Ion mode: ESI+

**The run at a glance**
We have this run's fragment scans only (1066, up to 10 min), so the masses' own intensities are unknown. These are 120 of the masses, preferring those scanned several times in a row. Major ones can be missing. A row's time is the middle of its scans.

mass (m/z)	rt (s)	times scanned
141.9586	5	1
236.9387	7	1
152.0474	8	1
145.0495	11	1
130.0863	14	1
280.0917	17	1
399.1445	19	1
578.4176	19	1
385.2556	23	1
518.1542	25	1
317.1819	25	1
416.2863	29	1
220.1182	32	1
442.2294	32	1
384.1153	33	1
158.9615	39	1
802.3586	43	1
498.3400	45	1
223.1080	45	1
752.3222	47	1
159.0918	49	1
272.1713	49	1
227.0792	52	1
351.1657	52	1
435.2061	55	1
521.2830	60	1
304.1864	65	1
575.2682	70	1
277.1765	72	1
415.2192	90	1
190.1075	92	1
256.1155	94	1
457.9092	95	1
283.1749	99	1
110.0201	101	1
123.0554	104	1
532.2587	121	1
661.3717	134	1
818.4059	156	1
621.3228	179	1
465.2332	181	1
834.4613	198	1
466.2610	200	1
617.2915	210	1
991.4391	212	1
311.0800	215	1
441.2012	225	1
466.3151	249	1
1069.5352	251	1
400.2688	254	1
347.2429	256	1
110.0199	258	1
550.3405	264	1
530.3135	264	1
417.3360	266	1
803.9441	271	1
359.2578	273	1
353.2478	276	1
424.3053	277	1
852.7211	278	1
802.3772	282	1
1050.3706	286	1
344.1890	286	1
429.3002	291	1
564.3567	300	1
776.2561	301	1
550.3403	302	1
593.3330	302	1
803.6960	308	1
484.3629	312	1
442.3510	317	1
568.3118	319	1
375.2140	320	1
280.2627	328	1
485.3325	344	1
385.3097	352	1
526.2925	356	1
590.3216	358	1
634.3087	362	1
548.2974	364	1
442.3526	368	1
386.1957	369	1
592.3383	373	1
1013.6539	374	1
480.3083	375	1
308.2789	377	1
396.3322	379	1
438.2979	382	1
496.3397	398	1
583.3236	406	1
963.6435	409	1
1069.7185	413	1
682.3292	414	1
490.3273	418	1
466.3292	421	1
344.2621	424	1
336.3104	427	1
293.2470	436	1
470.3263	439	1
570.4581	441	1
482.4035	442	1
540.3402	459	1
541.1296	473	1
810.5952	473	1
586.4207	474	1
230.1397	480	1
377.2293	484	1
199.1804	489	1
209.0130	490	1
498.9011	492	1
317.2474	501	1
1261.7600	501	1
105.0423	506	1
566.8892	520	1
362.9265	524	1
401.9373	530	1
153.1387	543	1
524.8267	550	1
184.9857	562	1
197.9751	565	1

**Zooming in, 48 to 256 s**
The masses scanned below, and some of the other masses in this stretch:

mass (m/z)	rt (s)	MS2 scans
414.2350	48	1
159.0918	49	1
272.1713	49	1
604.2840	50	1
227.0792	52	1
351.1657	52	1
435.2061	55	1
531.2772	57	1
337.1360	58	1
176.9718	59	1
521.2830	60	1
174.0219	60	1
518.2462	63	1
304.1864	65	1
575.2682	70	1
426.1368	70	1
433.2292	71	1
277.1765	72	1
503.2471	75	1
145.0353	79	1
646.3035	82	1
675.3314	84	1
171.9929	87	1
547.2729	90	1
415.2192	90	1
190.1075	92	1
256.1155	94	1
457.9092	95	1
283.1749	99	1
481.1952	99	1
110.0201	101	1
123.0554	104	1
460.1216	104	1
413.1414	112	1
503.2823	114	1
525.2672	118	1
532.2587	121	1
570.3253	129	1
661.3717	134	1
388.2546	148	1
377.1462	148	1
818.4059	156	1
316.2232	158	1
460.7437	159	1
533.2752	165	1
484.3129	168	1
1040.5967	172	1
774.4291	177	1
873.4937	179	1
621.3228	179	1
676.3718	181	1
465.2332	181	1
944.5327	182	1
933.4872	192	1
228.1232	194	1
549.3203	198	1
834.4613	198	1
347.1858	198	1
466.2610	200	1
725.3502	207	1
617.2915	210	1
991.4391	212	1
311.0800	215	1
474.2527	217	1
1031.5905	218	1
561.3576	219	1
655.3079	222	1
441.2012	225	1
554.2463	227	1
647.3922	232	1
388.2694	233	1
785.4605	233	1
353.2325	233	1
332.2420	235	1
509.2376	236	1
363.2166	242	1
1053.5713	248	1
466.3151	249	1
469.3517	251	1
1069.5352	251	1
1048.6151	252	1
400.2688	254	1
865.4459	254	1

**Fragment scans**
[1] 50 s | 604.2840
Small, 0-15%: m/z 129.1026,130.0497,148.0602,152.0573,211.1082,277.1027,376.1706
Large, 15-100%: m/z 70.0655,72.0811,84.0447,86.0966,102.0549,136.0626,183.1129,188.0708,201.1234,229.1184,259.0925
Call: [M+H]+ of C25H41N5O12; a weak lead is CC(C)C(NC(=O)C(N)CCC(=O)O)C(=O)NC(C(=O)NC(CCC(=O)O)C(=O)NC(CCC(=O)O)C(=O)O)C(C)C or something close to it. Class: Polypeptides.

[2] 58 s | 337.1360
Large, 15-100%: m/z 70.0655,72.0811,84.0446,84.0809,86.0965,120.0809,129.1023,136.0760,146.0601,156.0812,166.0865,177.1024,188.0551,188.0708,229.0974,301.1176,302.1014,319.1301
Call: By mass alone: 129.1023 C6H13N2O+, 120.0809 C8H10N+, 86.0965 C5H12N+, 72.0811 C4H10N+, 70.0655 C4H8N+. Often a marker: 120.0809 (phenylalanine immonium), 86.0965 (leucine or isoleucine immonium), 70.0655 (proline immonium); isomers are possible. No confident formula. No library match.

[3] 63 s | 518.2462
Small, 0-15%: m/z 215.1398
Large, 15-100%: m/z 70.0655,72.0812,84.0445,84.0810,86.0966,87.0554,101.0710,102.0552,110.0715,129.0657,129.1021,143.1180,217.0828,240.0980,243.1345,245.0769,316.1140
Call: By mass alone: 101.0710 C4H9N2O+, 86.0966 C5H12N+, 84.0445 C4H6NO+, 72.0812 C4H10N+, 70.0655 C4H8N+. Often a marker: 86.0966 (leucine or isoleucine immonium), 84.0445 (glutamate or glutamine fragment), 70.0655 (proline immonium); isomers are possible. Tentative formulas, best first: C21H36N5O10+ 0.15. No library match.

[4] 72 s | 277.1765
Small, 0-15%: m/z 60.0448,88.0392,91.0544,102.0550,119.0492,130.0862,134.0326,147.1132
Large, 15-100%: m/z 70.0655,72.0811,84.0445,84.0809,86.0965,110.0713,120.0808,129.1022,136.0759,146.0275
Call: By mass alone: 129.1022 C6H13N2O+, 86.0965 C5H12N+, 84.0809 C5H10N+, 72.0811 C4H10N+, 70.0655 C4H8N+. Often a marker: 86.0965 (leucine or isoleucine immonium), 84.0809 (lysine or pipecolate immonium), 70.0655 (proline immonium); isomers are possible. Tentative formulas, best first: C12H25N2O5+ 0.25. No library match.

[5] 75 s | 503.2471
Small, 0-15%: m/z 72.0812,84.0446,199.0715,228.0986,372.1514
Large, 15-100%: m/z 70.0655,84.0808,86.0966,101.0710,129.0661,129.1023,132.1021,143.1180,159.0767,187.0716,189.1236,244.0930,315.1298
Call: Assigned ions: 244.0930 C9H14N3O5+, 187.0716 C7H11N2O4+, 86.0966 C5H12N+. Likely formula C20H34N6O9 ([M+H]+, ion C20H35N6O9+).

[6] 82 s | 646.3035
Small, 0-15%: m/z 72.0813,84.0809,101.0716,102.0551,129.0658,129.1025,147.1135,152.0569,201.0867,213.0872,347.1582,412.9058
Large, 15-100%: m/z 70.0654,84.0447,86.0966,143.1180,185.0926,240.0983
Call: By mass alone: 143.1180 C7H15N2O+, 129.1025 C6H13N2O+, 86.0966 C5H12N+, 84.0447 C4H6NO+, 70.0654 C4H8N+. Often a marker: 86.0966 (leucine or isoleucine immonium), 84.0447 (glutamate or glutamine fragment), 70.0654 (proline immonium); isomers are possible. No confident formula. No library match.

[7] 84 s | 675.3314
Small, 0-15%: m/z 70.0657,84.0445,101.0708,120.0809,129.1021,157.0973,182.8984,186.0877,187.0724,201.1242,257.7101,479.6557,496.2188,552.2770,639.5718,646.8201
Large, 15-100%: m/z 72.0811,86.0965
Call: By mass alone: 157.0973 C7H13N2O2+, 129.1021 C6H13N2O+, 86.0965 C5H12N+, 72.0811 C4H10N+, 70.0657 C4H8N+. Often a marker: 86.0965 (leucine or isoleucine immonium); isomers are possible. No confident formula. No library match.

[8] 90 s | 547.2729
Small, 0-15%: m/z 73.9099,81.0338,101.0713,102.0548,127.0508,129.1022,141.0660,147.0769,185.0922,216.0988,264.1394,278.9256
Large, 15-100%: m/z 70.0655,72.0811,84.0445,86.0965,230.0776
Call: By mass alone: 129.1022 C6H13N2O+, 86.0965 C5H12N+, 84.0445 C4H6NO+, 72.0811 C4H10N+, 70.0655 C4H8N+. Often a marker: 86.0965 (leucine or isoleucine immonium), 84.0445 (glutamate or glutamine fragment), 70.0655 (proline immonium); isomers are possible. Tentative formulas, best first: C20H44N4O11P+ 0.16. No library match.

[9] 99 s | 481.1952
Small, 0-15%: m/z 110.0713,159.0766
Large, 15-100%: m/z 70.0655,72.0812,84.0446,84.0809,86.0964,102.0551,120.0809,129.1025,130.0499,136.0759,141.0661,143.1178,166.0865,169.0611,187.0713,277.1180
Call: By mass alone: 120.0809 C8H10N+, 102.0551 C4H8NO2+, 84.0446 C4H6NO+, 72.0812 C4H10N+, 70.0655 C4H8N+. Often a marker: 120.0809 (phenylalanine immonium), 84.0446 (glutamate or glutamine fragment), 70.0655 (proline immonium); isomers are possible. No confident formula. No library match.

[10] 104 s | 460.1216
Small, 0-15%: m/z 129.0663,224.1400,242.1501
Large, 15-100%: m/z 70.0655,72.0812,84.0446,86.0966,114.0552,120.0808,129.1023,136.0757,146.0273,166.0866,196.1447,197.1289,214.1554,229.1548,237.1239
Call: By mass alone: 166.0866 C9H12NO2+, 114.0552 C5H8NO2+, 86.0966 C5H12N+, 72.0812 C4H10N+, 70.0655 C4H8N+. Often a marker: 86.0966 (leucine or isoleucine immonium), 70.0655 (proline immonium); isomers are possible. Tentative formulas, best first: C18H26N3O7S2+ 0.14. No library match.

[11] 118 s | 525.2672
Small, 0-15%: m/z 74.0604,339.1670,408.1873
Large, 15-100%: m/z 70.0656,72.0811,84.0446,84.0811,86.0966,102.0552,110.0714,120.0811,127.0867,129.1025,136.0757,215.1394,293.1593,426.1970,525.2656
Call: By mass alone: 129.1025 C6H13N2O+, 86.0966 C5H12N+, 84.0446 C4H6NO+, 72.0811 C4H10N+, 70.0656 C4H8N+. Often a marker: 86.0966 (leucine or isoleucine immonium), 84.0446 (glutamate or glutamine fragment), 70.0656 (proline immonium); isomers are possible. Tentative formulas, best first: C23H37N6O8+ 0.29. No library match.

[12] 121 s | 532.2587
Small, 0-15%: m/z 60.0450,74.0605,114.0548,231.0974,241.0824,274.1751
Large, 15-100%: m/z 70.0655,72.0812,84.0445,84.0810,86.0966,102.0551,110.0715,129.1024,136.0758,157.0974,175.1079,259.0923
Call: By mass alone: 129.1024 C6H13N2O+, 86.0966 C5H12N+, 84.0445 C4H6NO+, 72.0812 C4H10N+, 70.0655 C4H8N+. Often a marker: 86.0966 (leucine or isoleucine immonium), 84.0445 (glutamate or glutamine fragment), 70.0655 (proline immonium); isomers are possible. Tentative formulas, best first: C26H38N5O5S+ 0.13. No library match.

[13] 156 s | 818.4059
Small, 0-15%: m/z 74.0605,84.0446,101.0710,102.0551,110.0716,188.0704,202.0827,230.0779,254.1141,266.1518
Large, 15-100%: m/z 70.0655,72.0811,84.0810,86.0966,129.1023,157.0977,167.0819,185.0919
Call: By mass alone: 129.1023 C6H13N2O+, 86.0966 C5H12N+, 84.0810 C5H10N+, 72.0811 C4H10N+, 70.0655 C4H8N+. Often a marker: 86.0966 (leucine or isoleucine immonium), 84.0810 (lysine or pipecolate immonium), 70.0655 (proline immonium); isomers are possible. No confident formula. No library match.

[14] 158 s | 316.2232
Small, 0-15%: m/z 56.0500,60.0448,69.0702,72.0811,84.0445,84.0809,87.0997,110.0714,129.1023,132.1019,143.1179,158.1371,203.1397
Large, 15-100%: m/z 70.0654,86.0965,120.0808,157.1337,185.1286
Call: [M+H]+ of C15H29N3O4; a weak lead is Ala-Leu-Ile, CCC(C)C(NC(=O)C(CC(C)C)NC(=O)C(C)N)C(=O)O or something close to it.

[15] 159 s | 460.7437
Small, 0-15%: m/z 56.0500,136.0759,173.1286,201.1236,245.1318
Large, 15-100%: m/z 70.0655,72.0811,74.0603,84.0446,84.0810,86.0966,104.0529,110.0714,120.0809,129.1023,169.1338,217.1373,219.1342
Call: By mass alone: 169.1338 C9H17N2O+, 129.1023 C6H13N2O+, 86.0966 C5H12N+, 72.0811 C4H10N+, 70.0655 C4H8N+. Often a marker: 86.0966 (leucine or isoleucine immonium), 70.0655 (proline immonium); isomers are possible. No confident formula. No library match.

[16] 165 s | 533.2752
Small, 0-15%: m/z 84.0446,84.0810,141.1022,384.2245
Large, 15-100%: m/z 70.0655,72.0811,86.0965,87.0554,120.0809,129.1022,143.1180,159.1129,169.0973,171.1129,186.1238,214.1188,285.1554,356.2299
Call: By mass alone: 171.1129 C8H15N2O2+, 143.1180 C7H15N2O+, 87.0554 C3H7N2O+, 86.0965 C5H12N+, 70.0655 C4H8N+. Often a marker: 86.0965 (leucine or isoleucine immonium), 70.0655 (proline immonium); isomers are possible. Tentative formulas, best first: C30H37N4O5+ 0.12. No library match.

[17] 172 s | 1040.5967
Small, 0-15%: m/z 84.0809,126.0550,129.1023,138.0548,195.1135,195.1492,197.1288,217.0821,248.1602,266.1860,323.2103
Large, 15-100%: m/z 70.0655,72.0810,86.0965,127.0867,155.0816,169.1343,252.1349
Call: By mass alone: 169.1343 C9H17N2O+, 155.0816 C7H11N2O2+, 127.0867 C6H11N2O+, 72.0810 C4H10N+, 70.0655 C4H8N+. Often a marker: 70.0655 (proline immonium); isomers are possible. No confident formula. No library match.

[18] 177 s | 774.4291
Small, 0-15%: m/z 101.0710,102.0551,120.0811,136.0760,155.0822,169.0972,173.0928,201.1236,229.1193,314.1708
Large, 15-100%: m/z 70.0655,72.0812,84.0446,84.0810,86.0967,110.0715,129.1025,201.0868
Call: By mass alone: 129.1025 C6H13N2O+, 86.0967 C5H12N+, 84.0810 C5H10N+, 72.0812 C4H10N+, 70.0655 C4H8N+. Often a marker: 86.0967 (leucine or isoleucine immonium), 84.0810 (lysine or pipecolate immonium), 70.0655 (proline immonium); isomers are possible. No confident formula. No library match.

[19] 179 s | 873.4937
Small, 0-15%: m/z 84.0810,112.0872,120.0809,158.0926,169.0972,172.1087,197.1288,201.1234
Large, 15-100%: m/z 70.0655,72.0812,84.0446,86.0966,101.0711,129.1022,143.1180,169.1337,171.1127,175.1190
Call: By mass alone: 169.1337 C9H17N2O+, 143.1180 C7H15N2O+, 101.0711 C4H9N2O+, 86.0966 C5H12N+, 70.0655 C4H8N+. Often a marker: 86.0966 (leucine or isoleucine immonium), 70.0655 (proline immonium); isomers are possible. No confident formula. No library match.

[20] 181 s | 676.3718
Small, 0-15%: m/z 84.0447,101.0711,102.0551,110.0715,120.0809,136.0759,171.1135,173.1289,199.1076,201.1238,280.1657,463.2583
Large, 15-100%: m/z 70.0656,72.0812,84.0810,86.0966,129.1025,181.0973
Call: Best ion formula, uncertain: C27H59NNaO16+. This ion alone may not settle the call.

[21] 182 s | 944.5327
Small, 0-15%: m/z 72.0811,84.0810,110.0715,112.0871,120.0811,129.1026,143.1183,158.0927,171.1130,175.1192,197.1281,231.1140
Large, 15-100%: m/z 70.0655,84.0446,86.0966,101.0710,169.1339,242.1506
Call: Peaks explained: 169.1339 C9H17N2O+, 101.0710 C4H9N2O+, 86.0966 C5H12N+, 70.0655 C4H8N+. Best ion formula, uncertain: C43H70N13O11+.

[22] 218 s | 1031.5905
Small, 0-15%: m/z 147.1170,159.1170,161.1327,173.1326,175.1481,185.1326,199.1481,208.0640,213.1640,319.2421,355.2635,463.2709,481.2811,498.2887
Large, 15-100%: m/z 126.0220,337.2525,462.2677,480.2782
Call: Composition C52H91N2O14S2+; not identified further. Class: Steroids and steroid derivatives.

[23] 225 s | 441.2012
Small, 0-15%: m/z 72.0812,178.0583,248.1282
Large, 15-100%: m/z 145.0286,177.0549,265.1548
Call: Fragment formulas: 265.1548 C14H21N2O3+, 177.0549 C10H9O3+. [M+H]+ of Diferuloyl putrescine (C24H28N2O6); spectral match. O(C)c1cc(C=CC(=O)NCCCCNC(=O)C=Cc2ccc(O)c(OC)c2)ccc1O. Class: Benzenoids > Phenols.

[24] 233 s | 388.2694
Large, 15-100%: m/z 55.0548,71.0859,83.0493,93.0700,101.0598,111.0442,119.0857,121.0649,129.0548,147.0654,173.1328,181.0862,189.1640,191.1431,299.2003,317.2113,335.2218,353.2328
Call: Mass differences fit H2O + NH3 to 353.2328. Tentatively 6-keto-PGF1a, CCCCCC(O)C=CC1C(O)CC(O)C1CC(=O)CCCCC(=O)O (C20H34O6, [M+NH4]+).
Candidates for C20H34O6 [M+NH4]+, with the chance of each:
  6-keto-PGF1a, CCCCCC(O)C=CC1C(O)CC(O)C1CC(=O)CCCCC(=O)O: 60%
  CCCCCC(O)C=CC1C(O)CC2OC(C(O)CCCC(=O)O)CC21: 5%
  CCCCCC=CCC(O)C=CC(O)C1CC(O)C(CCCC(=O)O)O1: 4%
  other: 31%

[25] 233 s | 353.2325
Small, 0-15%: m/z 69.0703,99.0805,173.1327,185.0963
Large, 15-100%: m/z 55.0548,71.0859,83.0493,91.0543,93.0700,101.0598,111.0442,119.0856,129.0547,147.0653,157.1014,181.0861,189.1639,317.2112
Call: Appears at about the same time as scan 24, and the two masses fit one molecule, C20H34O6, as [M+NH4]+ there and [M+H-H2O]+ here. So this ion is probably C20H33O5+.

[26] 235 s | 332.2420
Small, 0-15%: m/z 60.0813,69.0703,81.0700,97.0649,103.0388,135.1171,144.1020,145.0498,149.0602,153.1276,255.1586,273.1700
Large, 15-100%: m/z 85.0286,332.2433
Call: Assigned product ions: 145.0498 C6H9O4+, 85.0286 C4H5O2+, 60.0813 C3H10N+. Fragments are those of a acylcarnitine. Mass fits CAR 10:0;O, C17H33NO5, as [M+H]+. Only the carbons, unsaturation and extra oxygens of the chain are known.

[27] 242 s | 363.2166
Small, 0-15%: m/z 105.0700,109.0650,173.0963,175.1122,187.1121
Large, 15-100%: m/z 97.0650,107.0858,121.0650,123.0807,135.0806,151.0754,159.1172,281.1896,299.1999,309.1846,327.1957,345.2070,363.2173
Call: Likely formula C21H30O5 ([M+H]+, ion C21H31O5+). Class: Steroids and steroid derivatives.
Candidates for C21H30O5 [M+H]+, with the chance of each:
  Hydrocortisone, CC12CCC(=O)C=C1CCC1C2C(O)CC2(C)C1CCC2(O)C(=O)CO: 13%
  6-Hydroxycorticosterone, CC12CCC(=O)C=C1C(O)CC1C2C(O)CC2(C)C(C(=O)CO)CCC12: 7%
  CC12CCC(=O)C=C1CCC1C2C(O)CC2(C=O)C(C(O)CO)CCC12: 6%
  CC12CCC(=O)C=C1CCC1C2C(O)CC2(C)C(C(=O)C(O)O)CCC12: 5%
  other: 69%

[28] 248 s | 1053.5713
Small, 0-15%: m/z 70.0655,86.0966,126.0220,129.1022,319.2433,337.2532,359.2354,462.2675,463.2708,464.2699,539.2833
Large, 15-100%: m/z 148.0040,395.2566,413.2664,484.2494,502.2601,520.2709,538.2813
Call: Fragments: 129.1022 C6H13N2O+, 126.0220 C2H8NO3S+, 86.0966 C5H12N+, 70.0655 C4H8N+. Composition C52H90N2NaO14S2+; not identified further. Class: Steroids and steroid derivatives.

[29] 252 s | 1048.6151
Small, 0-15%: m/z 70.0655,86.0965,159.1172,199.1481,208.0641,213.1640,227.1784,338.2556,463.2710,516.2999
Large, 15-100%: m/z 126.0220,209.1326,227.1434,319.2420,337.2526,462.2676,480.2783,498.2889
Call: Composition C52H94N3O14S2+; not identified further. This ion alone may not settle the call.

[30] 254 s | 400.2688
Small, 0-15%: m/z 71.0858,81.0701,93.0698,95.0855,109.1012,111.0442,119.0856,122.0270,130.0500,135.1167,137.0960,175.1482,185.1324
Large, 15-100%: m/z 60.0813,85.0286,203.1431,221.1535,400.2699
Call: [M+H]+ of CAR 14:2;O2, C21H37NO6 (rule-based lipid annotation).

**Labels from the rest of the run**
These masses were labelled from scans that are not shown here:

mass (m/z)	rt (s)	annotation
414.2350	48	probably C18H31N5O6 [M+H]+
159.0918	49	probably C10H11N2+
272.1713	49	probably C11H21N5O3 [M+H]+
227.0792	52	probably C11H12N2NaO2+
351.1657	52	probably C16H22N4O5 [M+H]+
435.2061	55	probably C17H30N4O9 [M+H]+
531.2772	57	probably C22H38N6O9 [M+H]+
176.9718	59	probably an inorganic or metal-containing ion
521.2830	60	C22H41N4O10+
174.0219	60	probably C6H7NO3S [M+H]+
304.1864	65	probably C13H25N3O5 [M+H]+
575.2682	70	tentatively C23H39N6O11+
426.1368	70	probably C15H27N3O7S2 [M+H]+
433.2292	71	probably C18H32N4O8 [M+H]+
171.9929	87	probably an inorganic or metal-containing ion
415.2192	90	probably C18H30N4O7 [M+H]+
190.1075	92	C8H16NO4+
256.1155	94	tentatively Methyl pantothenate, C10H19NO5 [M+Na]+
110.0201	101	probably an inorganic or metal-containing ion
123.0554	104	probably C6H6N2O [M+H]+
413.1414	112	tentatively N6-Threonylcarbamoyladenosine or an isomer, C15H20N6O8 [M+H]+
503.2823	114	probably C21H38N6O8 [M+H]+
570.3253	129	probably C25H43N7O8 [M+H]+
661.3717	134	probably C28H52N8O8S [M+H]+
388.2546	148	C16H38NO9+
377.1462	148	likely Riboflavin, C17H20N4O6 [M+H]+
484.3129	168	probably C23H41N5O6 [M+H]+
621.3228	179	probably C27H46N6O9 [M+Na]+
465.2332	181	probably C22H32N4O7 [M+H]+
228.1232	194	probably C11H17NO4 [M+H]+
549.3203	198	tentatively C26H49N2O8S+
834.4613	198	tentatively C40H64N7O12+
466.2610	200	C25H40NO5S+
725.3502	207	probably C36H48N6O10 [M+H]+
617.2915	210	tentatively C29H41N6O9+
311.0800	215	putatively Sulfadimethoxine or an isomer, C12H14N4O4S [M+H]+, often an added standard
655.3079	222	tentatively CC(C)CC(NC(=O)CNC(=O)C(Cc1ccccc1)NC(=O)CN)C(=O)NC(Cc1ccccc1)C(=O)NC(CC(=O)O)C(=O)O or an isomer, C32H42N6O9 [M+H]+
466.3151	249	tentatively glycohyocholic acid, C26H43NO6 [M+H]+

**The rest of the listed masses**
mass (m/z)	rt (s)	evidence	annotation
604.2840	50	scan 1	tentatively CC(C)C(NC(=O)C(N)CCC(=O)O)C(=O)NC(C(=O)NC(CCC(=O)O)C(=O)NC(CCC(=O)O)C(=O)O)C(C)C or an isomer, C25H41N5O12 [M+H]+
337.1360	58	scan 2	unassigned
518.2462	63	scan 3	unassigned
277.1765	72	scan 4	unassigned
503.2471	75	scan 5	probably C20H34N6O9 [M+H]+
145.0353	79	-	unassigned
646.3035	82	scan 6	unassigned
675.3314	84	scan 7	unassigned
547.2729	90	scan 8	unassigned
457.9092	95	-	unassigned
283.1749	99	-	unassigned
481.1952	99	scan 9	unassigned
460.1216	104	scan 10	unassigned
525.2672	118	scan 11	unassigned
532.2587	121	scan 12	unassigned
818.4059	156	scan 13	unassigned
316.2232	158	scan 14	tentatively Ala-Leu-Ile or an isomer, C15H29N3O4 [M+H]+
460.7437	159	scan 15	unassigned
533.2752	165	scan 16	unassigned
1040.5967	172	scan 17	unassigned
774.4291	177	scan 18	unassigned
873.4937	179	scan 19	unassigned
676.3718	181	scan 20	tentatively C27H59NNaO16+
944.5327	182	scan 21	tentatively C43H70N13O11+
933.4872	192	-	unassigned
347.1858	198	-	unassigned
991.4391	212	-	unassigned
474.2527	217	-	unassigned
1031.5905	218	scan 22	C52H91N2O14S2+
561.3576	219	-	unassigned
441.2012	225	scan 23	putatively Diferuloyl putrescine, C24H28N2O6 [M+H]+
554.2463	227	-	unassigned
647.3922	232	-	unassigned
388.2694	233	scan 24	tentatively 6-keto-PGF1a, C20H34O6 [M+NH4]+
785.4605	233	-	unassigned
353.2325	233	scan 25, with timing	probably [M+H-H2O]+ of the molecule that gives 388.2694 (tentatively 6-keto-PGF1a)
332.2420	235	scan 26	CAR 10:0;O, C17H33NO5 [M+H]+
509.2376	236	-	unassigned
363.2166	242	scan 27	probably C21H30O5 [M+H]+
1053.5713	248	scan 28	C52H90N2NaO14S2+
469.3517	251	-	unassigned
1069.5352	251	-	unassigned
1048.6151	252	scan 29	probably C52H94N3O14S2+
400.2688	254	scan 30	CAR 14:2;O2, C21H37NO6 [M+H]+
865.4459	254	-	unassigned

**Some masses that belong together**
- At 233 s, 2 masses probably come from one molecule, tentatively 6-keto-PGF1a (C20H34O6): 388.2694 [M+NH4]+ and 353.2325 [M+H-H2O]+.